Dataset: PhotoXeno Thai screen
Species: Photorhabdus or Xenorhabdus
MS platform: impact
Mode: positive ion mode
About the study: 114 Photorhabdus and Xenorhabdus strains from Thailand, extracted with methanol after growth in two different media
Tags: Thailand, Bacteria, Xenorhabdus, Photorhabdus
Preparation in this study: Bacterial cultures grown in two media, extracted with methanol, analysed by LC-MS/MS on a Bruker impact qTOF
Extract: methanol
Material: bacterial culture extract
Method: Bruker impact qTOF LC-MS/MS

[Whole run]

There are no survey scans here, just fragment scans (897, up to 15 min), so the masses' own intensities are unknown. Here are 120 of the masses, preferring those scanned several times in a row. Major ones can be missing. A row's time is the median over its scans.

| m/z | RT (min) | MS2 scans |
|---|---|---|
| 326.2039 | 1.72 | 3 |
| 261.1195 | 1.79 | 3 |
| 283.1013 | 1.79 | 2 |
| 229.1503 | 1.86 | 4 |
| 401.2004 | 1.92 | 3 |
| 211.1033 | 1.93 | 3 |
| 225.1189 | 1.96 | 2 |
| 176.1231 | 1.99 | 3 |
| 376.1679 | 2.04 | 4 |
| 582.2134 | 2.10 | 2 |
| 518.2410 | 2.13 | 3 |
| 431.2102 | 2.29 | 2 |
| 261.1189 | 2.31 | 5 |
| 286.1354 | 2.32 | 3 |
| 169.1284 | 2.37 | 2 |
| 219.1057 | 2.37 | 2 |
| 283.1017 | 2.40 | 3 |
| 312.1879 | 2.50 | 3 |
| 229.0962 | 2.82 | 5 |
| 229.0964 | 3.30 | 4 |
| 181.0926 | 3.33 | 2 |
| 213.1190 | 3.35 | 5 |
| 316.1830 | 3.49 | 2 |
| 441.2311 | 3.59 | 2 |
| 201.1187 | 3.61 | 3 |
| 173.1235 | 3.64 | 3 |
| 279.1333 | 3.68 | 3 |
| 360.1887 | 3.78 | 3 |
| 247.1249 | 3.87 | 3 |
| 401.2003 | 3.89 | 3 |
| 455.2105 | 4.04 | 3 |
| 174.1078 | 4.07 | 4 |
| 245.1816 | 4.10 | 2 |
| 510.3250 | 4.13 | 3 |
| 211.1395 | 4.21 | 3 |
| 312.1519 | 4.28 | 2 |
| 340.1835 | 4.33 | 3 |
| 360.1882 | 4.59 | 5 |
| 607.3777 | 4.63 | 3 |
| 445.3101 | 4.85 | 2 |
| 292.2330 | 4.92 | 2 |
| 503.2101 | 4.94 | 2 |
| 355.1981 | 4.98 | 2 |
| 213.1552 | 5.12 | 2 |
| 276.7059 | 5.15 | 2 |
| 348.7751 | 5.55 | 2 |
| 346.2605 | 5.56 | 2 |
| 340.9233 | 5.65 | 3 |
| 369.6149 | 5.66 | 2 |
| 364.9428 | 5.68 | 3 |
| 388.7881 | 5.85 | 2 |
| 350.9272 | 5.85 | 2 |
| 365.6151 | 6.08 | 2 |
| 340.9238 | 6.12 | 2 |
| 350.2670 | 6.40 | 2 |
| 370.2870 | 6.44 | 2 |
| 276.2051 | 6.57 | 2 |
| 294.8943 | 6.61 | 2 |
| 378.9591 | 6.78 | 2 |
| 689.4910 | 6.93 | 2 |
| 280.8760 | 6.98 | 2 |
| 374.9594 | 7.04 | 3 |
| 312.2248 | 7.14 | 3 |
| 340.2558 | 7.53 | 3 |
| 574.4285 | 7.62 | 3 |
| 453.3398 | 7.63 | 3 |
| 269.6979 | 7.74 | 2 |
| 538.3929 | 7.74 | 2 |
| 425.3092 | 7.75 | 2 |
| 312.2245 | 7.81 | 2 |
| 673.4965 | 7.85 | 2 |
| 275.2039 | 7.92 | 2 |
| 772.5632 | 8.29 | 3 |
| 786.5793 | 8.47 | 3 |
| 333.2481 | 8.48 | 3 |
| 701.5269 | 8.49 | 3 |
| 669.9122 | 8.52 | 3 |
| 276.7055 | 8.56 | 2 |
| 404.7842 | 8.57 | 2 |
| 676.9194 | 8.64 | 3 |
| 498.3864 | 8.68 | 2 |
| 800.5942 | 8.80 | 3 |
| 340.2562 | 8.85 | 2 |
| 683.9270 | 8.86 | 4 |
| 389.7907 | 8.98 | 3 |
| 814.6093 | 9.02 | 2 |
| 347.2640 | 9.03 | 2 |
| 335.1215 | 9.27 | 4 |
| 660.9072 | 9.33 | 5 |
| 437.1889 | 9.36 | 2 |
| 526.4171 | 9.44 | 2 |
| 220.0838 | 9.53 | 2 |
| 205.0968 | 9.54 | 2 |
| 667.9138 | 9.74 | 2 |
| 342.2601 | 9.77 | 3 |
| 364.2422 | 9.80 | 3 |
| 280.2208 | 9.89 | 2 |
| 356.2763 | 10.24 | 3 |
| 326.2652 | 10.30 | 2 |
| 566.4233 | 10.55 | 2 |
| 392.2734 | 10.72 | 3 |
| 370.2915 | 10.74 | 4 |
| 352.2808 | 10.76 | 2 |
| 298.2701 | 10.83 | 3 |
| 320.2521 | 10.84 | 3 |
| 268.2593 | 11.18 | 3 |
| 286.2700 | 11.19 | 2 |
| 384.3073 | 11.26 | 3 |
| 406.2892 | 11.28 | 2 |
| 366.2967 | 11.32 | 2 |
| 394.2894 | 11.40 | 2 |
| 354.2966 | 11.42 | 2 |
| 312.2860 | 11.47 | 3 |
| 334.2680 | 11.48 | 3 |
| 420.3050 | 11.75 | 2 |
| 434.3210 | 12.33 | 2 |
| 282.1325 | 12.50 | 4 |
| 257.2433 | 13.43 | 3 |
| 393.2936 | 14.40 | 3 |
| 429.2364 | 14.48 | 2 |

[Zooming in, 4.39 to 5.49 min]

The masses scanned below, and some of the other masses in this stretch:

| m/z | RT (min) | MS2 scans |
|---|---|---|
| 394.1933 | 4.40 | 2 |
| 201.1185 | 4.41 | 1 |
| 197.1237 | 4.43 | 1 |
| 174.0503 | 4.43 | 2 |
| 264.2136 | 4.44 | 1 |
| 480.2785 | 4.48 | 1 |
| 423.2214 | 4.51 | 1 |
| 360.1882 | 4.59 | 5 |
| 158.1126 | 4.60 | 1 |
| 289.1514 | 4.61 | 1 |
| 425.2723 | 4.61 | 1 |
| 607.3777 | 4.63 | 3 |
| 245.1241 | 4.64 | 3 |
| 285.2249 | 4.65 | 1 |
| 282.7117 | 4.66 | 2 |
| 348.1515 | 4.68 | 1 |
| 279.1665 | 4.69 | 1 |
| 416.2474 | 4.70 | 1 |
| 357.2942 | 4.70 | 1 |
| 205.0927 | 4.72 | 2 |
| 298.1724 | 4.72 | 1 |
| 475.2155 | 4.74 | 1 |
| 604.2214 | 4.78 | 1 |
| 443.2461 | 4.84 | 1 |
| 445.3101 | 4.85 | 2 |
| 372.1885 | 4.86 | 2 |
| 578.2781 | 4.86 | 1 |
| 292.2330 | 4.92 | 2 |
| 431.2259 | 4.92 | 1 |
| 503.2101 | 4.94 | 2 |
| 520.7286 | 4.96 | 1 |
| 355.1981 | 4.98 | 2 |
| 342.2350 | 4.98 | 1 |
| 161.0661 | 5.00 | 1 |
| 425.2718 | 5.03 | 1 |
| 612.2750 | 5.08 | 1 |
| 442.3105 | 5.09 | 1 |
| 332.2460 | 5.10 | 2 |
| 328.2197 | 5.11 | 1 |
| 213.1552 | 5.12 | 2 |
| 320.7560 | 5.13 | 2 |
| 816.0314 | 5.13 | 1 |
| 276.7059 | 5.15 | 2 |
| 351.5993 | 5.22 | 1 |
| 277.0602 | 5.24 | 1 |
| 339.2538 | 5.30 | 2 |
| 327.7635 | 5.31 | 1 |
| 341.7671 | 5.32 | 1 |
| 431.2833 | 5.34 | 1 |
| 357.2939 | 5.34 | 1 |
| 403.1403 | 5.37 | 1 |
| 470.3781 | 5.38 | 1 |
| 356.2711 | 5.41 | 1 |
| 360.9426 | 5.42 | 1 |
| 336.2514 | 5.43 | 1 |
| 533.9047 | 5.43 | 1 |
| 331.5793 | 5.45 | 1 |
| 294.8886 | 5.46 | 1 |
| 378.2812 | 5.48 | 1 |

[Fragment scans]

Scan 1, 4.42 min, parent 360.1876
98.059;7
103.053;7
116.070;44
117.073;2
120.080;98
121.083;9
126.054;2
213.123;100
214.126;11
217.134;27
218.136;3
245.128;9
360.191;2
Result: [M+H]+ of C19H25N3O4; probably Phe-Pro-Pro, NC(Cc1ccccc1)C(=O)N1CCCC1C(=O)N1CCCC1C(=O)O or a near isomer.
Peaks:
m/z 360.191 C19H26N3O4+ (precursor)
m/z 245.128 C14H17N2O2+
m/z 217.134 C13H17N2O+
m/z 213.123 C10H17N2O3+
m/z 120.080 C8H10N+
m/z 116.070 C5H10NO2+
m/z 103.053 C8H7+
m/z 98.059 C5H8NO+

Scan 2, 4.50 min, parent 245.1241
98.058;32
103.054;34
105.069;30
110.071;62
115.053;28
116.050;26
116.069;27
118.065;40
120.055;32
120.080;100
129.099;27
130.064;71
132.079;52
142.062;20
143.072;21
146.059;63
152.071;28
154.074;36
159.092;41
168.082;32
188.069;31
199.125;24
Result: Ion C14H17N2O2+, likely [M+H]+ of C14H16N2O2; structure open. A better scan would help confirm this.
Peaks:
m/z 188.069 C11H10NO2+ (C3H7N lost)
m/z 159.092 C10H11N2+ (C4H6O2 lost)
m/z 152.071 C8H10NO2+ (C6H7N lost)
m/z 146.059 C9H8NO+ (C5H9NO lost)
m/z 142.062 C10H8N+
m/z 132.079 C9H10N+
m/z 130.064 C9H8N+
m/z 120.080 C8H10N+
m/z 118.065 C8H8N+
m/z 116.069 C5H10NO2+
m/z 116.050 C8H6N+
m/z 115.053 C9H7+
m/z 105.069 C8H9+
m/z 103.054 C8H7+
m/z 98.058 C5H8NO+

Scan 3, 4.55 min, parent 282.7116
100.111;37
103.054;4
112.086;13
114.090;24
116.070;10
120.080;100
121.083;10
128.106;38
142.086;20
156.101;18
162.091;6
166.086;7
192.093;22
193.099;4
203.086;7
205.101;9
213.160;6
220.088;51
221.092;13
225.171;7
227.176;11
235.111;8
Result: Not annotated.

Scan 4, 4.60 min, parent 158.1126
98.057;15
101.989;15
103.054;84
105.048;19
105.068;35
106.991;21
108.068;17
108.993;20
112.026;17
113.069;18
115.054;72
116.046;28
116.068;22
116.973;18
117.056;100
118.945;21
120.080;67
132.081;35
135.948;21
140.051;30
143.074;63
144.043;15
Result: Unknown.

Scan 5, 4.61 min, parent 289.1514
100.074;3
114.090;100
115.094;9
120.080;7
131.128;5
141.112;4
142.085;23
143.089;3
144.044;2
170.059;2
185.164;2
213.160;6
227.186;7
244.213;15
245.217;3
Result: Tentative formulas, best first: C16H21N2O3+ 0.20.

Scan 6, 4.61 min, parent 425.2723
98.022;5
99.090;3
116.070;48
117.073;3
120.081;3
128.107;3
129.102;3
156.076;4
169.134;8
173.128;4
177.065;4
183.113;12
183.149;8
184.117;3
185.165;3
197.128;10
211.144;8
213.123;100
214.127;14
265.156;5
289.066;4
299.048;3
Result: Ion C21H37N4O5+, likely [M+H]+ of C21H36N4O5; structure open.
Ranked candidates for C21H36N4O5 [M+H]+:
CC(C)CC(N)C(=O)NC(C(=O)N1CCCC1C(=O)N1CCCC1C(=O)O)C(C)C (17%)
CC(C)CC(NC(=O)C(N)C(C)C)C(=O)N1CCCC1C(=O)N1CCCC1C(=O)O (in silico) (5%)
other (78%)
Peaks:
m/z 213.123 C10H17N2O3+
m/z 211.144 C11H19N2O2+
m/z 197.128 C10H17N2O2+
m/z 183.149 C10H19N2O+
m/z 183.113 C9H15N2O2+
m/z 177.065 C9H9N2O2+
m/z 169.134 C9H17N2O+
m/z 116.070 C5H10NO2+

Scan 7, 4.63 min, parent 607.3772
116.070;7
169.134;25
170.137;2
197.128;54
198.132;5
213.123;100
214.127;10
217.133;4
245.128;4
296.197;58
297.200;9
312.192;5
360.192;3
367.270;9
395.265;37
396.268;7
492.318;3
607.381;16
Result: Tentatively CC(C)C(NC(=O)C1CCCN1)C(=O)NC(C(=O)NC(C(=O)N1CCCC1C(=O)N1CCCC1C(=O)O)C(C)C)C(C)C or a related isomer (C30H50N6O7, [M+H]+).
Peaks:
m/z 607.381 C30H51N6O7+ (precursor)
m/z 213.123 C10H17N2O3+
m/z 197.128 C10H17N2O2+
m/z 169.134 C9H17N2O+
m/z 116.070 C5H10NO2+

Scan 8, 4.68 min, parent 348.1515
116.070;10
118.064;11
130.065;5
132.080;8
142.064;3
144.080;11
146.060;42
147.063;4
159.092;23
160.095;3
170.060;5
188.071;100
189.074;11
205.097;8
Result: Ion C17H22N3O5+, likely [M+H]+ of C17H21N3O5; structure open.
Peaks:
m/z 205.097 C11H13N2O2+
m/z 188.071 C11H10NO2+
m/z 170.060 C11H8NO+
m/z 159.092 C10H11N2+
m/z 146.060 C9H8NO+
m/z 144.080 C10H10N+
m/z 132.080 C9H10N+
m/z 130.065 C9H8N+
m/z 118.064 C8H8N+
m/z 116.070 C5H10NO2+

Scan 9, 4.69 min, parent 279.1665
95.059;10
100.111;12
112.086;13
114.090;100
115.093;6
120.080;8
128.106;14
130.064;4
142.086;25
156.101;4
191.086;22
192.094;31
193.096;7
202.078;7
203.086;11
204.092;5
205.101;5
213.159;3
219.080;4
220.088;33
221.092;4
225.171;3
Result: Best ion formula, uncertain: C15H23N2O3+. A better scan would help confirm this.
Peaks:
m/z 142.086 C7H12NO2+
m/z 128.106 C7H14NO+
m/z 120.080 C8H10N+
m/z 114.090 C6H12NO+
m/z 100.111 C6H14N+
m/z 95.059 C5H7N2+

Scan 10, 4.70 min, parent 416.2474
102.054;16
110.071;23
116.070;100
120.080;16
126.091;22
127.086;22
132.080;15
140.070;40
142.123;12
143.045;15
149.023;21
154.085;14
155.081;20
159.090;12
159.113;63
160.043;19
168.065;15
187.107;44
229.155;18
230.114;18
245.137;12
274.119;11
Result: By mass alone: 116.070 C5H10NO2+, 102.054 C4H8NO2+.

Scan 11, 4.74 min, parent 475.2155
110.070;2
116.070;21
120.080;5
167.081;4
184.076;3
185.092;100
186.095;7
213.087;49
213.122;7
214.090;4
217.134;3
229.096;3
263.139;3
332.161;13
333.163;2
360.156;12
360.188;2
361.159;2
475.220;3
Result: Ion C23H31N4O7+, likely [M+H]+ of C23H30N4O7; structure open. Likely class: Polypeptides.
Ranked candidates for C23H30N4O7 [M+H]+:
NC(CC(=O)O)C(=O)N1CCCC1C(=O)NC(Cc1ccccc1)C(=O)N1CCCC1C(=O)O (in silico) (13%)
other (87%)
Peaks:
m/z 475.220 C23H31N4O7+ (precursor)
m/z 213.122 C10H17N2O3+
m/z 185.092 C8H13N2O3+
m/z 167.081 C8H11N2O2+
m/z 120.080 C8H10N+
m/z 116.070 C5H10NO2+

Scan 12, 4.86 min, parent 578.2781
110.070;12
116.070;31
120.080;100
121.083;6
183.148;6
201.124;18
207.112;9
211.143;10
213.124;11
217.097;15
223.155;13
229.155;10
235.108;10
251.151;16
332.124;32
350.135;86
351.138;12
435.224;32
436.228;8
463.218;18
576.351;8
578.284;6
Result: Ion C27H40N5O9+, likely [M+H]+ of C27H39N5O9; structure open.
Peaks:
m/z 578.284 C27H40N5O9+ (precursor)
m/z 463.218 C22H31N4O7+
m/z 350.135 C16H20N3O6+
m/z 332.124 C16H18N3O5+
m/z 217.097 C12H13N2O2+
m/z 213.124 C10H17N2O3+
m/z 211.143 C11H19N2O2+
m/z 207.112 C11H15N2O2+
m/z 201.124 C9H17N2O3+
m/z 183.148 C10H19N2O+
m/z 120.080 C8H10N+
m/z 116.070 C5H10NO2+
m/z 110.070 C5H8N3+

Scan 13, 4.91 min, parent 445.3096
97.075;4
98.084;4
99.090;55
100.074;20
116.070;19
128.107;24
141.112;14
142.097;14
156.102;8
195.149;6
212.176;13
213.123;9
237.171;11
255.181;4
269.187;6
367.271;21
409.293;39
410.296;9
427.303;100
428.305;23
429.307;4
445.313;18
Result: Ion formula C20H41N6O5+; adduct and structure open. Another ion of the same compound would help confirm this.
Peaks:
m/z 445.313 C20H41N6O5+ (precursor)
m/z 427.303 C20H39N6O4+ (H2O lost)
m/z 409.293 C20H37N6O3+ (2 H2O lost)
m/z 367.271 C19H35N4O3+ (CH6N2O2 lost)
m/z 213.123 C10H17N2O3+
m/z 195.149 C11H19N2O+
m/z 156.102 C8H14NO2+
m/z 142.097 C6H12N3O+
m/z 141.112 C6H13N4+
m/z 128.107 C7H14NO+
m/z 116.070 C5H10NO2+
m/z 100.074 C5H10NO+
m/z 99.090 C5H11N2+
m/z 97.075 C5H9N2+

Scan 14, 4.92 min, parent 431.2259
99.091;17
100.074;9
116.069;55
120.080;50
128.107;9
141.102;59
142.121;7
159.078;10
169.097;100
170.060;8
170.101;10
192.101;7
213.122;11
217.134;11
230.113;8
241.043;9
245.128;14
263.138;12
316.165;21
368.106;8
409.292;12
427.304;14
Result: Ion C22H31N4O5+, likely [M+H]+ of C22H30N4O5; structure open. Likely class: Polypeptides.
Peaks:
m/z 316.165 C17H22N3O3+
m/z 263.138 C14H19N2O3+
m/z 245.128 C14H17N2O2+
m/z 230.113 C9H16N3O4+
m/z 217.134 C13H17N2O+
m/z 213.122 C10H17N2O3+
m/z 192.101 C11H14NO2+
m/z 170.060 C11H8NO+
m/z 169.097 C8H13N2O2+
m/z 142.121 C8H16NO+
m/z 141.102 C7H13N2O+
m/z 128.107 C7H14NO+
m/z 120.080 C8H10N+
m/z 116.069 C5H10NO2+
m/z 100.074 C5H10NO+
m/z 99.091 C5H11N2+

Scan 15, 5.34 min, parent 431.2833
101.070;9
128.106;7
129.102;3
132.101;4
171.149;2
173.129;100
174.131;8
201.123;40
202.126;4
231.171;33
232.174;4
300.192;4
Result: Ion C20H39N4O6+, likely [M+H]+ of C20H38N4O6; structure open.
Ranked candidates for C20H38N4O6 [M+H]+:
CC(C)CC(NC(=O)C(NC(=O)C(NC(=O)C(N)C(C)O)C(C)C)C(C)C)C(=O)O (in silico) (8%)
CCC(C)C(NC(=O)C(NC(=O)C(NC(=O)C(N)C(C)O)C(C)C)C(C)C)C(=O)O (in silico) (6%)
other (86%)
Peaks:
m/z 201.123 C9H17N2O3+
m/z 173.129 C8H17N2O2+
m/z 128.106 C7H14NO+
m/z 101.070 C4H9N2O+

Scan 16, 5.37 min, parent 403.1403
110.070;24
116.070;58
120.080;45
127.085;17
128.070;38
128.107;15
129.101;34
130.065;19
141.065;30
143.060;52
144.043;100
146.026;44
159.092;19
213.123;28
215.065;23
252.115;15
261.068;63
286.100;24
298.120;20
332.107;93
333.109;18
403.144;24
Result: By mass alone: 116.070 C5H10NO2+. Tentative formulas, best first: C19H23N4O4S+ 0.26.

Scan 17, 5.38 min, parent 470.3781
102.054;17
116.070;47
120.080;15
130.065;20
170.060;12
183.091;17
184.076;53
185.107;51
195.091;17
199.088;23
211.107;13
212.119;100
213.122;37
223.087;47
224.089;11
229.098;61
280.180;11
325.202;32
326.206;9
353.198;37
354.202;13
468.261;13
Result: By mass alone: 116.070 C5H10NO2+, 102.054 C4H8NO2+.

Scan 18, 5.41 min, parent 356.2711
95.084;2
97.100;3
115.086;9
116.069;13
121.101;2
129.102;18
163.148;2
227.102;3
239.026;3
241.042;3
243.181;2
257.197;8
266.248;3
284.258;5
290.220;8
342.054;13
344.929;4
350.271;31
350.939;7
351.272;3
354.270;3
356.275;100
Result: By mass alone: 163.148 C12H19+, 116.069 C5H10NO2+, 115.086 C5H11N2O+, 97.100 C7H13+.

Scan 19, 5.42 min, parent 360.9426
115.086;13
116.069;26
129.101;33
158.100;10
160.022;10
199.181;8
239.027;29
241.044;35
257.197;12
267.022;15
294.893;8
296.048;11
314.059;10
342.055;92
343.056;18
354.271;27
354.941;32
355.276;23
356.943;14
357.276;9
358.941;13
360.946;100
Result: By mass alone: 116.069 C5H10NO2+, 115.086 C5H11N2O+.

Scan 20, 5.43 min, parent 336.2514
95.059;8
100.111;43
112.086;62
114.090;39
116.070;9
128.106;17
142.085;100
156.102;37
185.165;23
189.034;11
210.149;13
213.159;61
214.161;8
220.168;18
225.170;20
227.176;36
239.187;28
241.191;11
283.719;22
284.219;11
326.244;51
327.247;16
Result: Ion C20H34NO3+, likely [M+H]+ of C20H33NO3; structure open.
Ranked candidates for C20H33NO3 [M+H]+:
Oxeladin, CCN(CC)CCOCCOC(=O)C(CC)(CC)c1ccccc1 (25%)
CCCCCCCCCCCNC(Cc1ccc(O)cc1)C(=O)O (6%)
other (69%)
Peaks:
m/z 284.219 C16H30NO3+ (C4H4 lost)
m/z 241.191 C18H25+
m/z 227.176 C17H23+
m/z 220.168 C14H22NO+
m/z 210.149 C12H20NO2+
m/z 156.102 C8H14NO2+
m/z 142.085 C7H12NO2+
m/z 128.106 C7H14NO+
m/z 116.070 C5H10NO2+
m/z 114.090 C6H12NO+
m/z 100.111 C6H14N+

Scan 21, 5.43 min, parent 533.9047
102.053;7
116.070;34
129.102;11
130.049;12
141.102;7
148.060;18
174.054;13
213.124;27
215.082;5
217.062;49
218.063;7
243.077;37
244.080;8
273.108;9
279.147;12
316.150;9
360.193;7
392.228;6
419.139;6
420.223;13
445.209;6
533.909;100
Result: By mass alone: 116.070 C5H10NO2+, 102.053 C4H8NO2+.

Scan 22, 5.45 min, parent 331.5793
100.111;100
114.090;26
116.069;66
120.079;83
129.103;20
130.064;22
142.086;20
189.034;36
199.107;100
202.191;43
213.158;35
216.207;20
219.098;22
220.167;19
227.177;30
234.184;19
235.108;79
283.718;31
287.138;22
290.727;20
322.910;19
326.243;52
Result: By mass alone: 116.069 C5H10NO2+, 100.111 C6H14N+.

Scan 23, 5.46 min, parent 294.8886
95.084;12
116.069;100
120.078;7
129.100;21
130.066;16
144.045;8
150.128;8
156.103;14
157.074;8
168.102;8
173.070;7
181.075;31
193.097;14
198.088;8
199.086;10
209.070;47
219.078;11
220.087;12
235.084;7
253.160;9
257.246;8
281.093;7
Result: Unassigned.

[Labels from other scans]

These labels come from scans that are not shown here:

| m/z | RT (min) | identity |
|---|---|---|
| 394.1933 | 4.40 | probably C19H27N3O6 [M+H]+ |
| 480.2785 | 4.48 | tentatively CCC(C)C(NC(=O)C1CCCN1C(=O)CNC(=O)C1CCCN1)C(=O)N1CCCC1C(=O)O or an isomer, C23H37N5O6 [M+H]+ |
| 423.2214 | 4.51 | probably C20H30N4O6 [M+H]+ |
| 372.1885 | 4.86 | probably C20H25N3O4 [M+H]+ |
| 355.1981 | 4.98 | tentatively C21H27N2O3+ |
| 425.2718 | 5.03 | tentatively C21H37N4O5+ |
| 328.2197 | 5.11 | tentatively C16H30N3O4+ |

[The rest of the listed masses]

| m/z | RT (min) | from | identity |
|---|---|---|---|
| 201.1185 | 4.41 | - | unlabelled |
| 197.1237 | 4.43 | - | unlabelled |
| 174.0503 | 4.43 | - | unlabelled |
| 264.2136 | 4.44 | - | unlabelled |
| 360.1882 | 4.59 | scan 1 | likely Phe-Pro-Pro or an isomer, C19H25N3O4 [M+H]+ |
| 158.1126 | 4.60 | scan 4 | unlabelled |
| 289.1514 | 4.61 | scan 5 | unlabelled |
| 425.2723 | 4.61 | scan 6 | probably C21H36N4O5 [M+H]+ |
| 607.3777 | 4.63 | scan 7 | tentatively CC(C)C(NC(=O)C1CCCN1)C(=O)NC(C(=O)NC(C(=O)N1CCCC1C(=O)N1CCCC1C(=O)O)C(C)C)C(C)C or an isomer, C30H50N6O7 [M+H]+ |
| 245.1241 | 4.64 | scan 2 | probably C14H16N2O2 [M+H]+ |
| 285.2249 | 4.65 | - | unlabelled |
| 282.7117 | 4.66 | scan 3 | unlabelled |
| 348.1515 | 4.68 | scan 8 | probably C17H21N3O5 [M+H]+ |
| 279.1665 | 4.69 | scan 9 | tentatively C15H23N2O3+ |
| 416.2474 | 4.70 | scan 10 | unlabelled |
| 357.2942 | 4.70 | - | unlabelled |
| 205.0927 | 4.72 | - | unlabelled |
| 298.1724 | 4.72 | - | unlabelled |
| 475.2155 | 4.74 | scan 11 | probably C23H30N4O7 [M+H]+ |
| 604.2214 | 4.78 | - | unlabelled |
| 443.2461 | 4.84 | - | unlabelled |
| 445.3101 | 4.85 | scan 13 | probably C20H41N6O5+ |
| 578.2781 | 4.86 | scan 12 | probably C27H39N5O9 [M+H]+ |
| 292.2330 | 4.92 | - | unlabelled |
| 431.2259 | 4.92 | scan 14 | probably C22H30N4O5 [M+H]+ |
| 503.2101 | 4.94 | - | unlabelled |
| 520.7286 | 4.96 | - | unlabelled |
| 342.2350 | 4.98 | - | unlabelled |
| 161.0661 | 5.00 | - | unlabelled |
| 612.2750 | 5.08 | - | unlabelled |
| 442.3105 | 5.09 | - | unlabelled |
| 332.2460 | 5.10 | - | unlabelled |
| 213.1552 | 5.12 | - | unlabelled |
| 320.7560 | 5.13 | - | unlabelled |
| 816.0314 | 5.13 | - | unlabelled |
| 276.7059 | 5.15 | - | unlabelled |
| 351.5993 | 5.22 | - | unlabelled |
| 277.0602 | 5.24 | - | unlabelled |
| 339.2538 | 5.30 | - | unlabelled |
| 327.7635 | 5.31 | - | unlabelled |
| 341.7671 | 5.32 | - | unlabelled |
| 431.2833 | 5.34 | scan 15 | probably C20H38N4O6 [M+H]+ |
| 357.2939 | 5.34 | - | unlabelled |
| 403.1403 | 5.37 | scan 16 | unlabelled |
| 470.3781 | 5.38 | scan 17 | unlabelled |
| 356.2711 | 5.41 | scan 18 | unlabelled |
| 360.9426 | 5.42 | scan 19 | unlabelled |
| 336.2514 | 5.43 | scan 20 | probably C20H33NO3 [M+H]+ |
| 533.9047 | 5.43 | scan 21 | unlabelled |
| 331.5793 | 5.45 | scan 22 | unlabelled |
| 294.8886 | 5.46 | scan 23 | unlabelled |
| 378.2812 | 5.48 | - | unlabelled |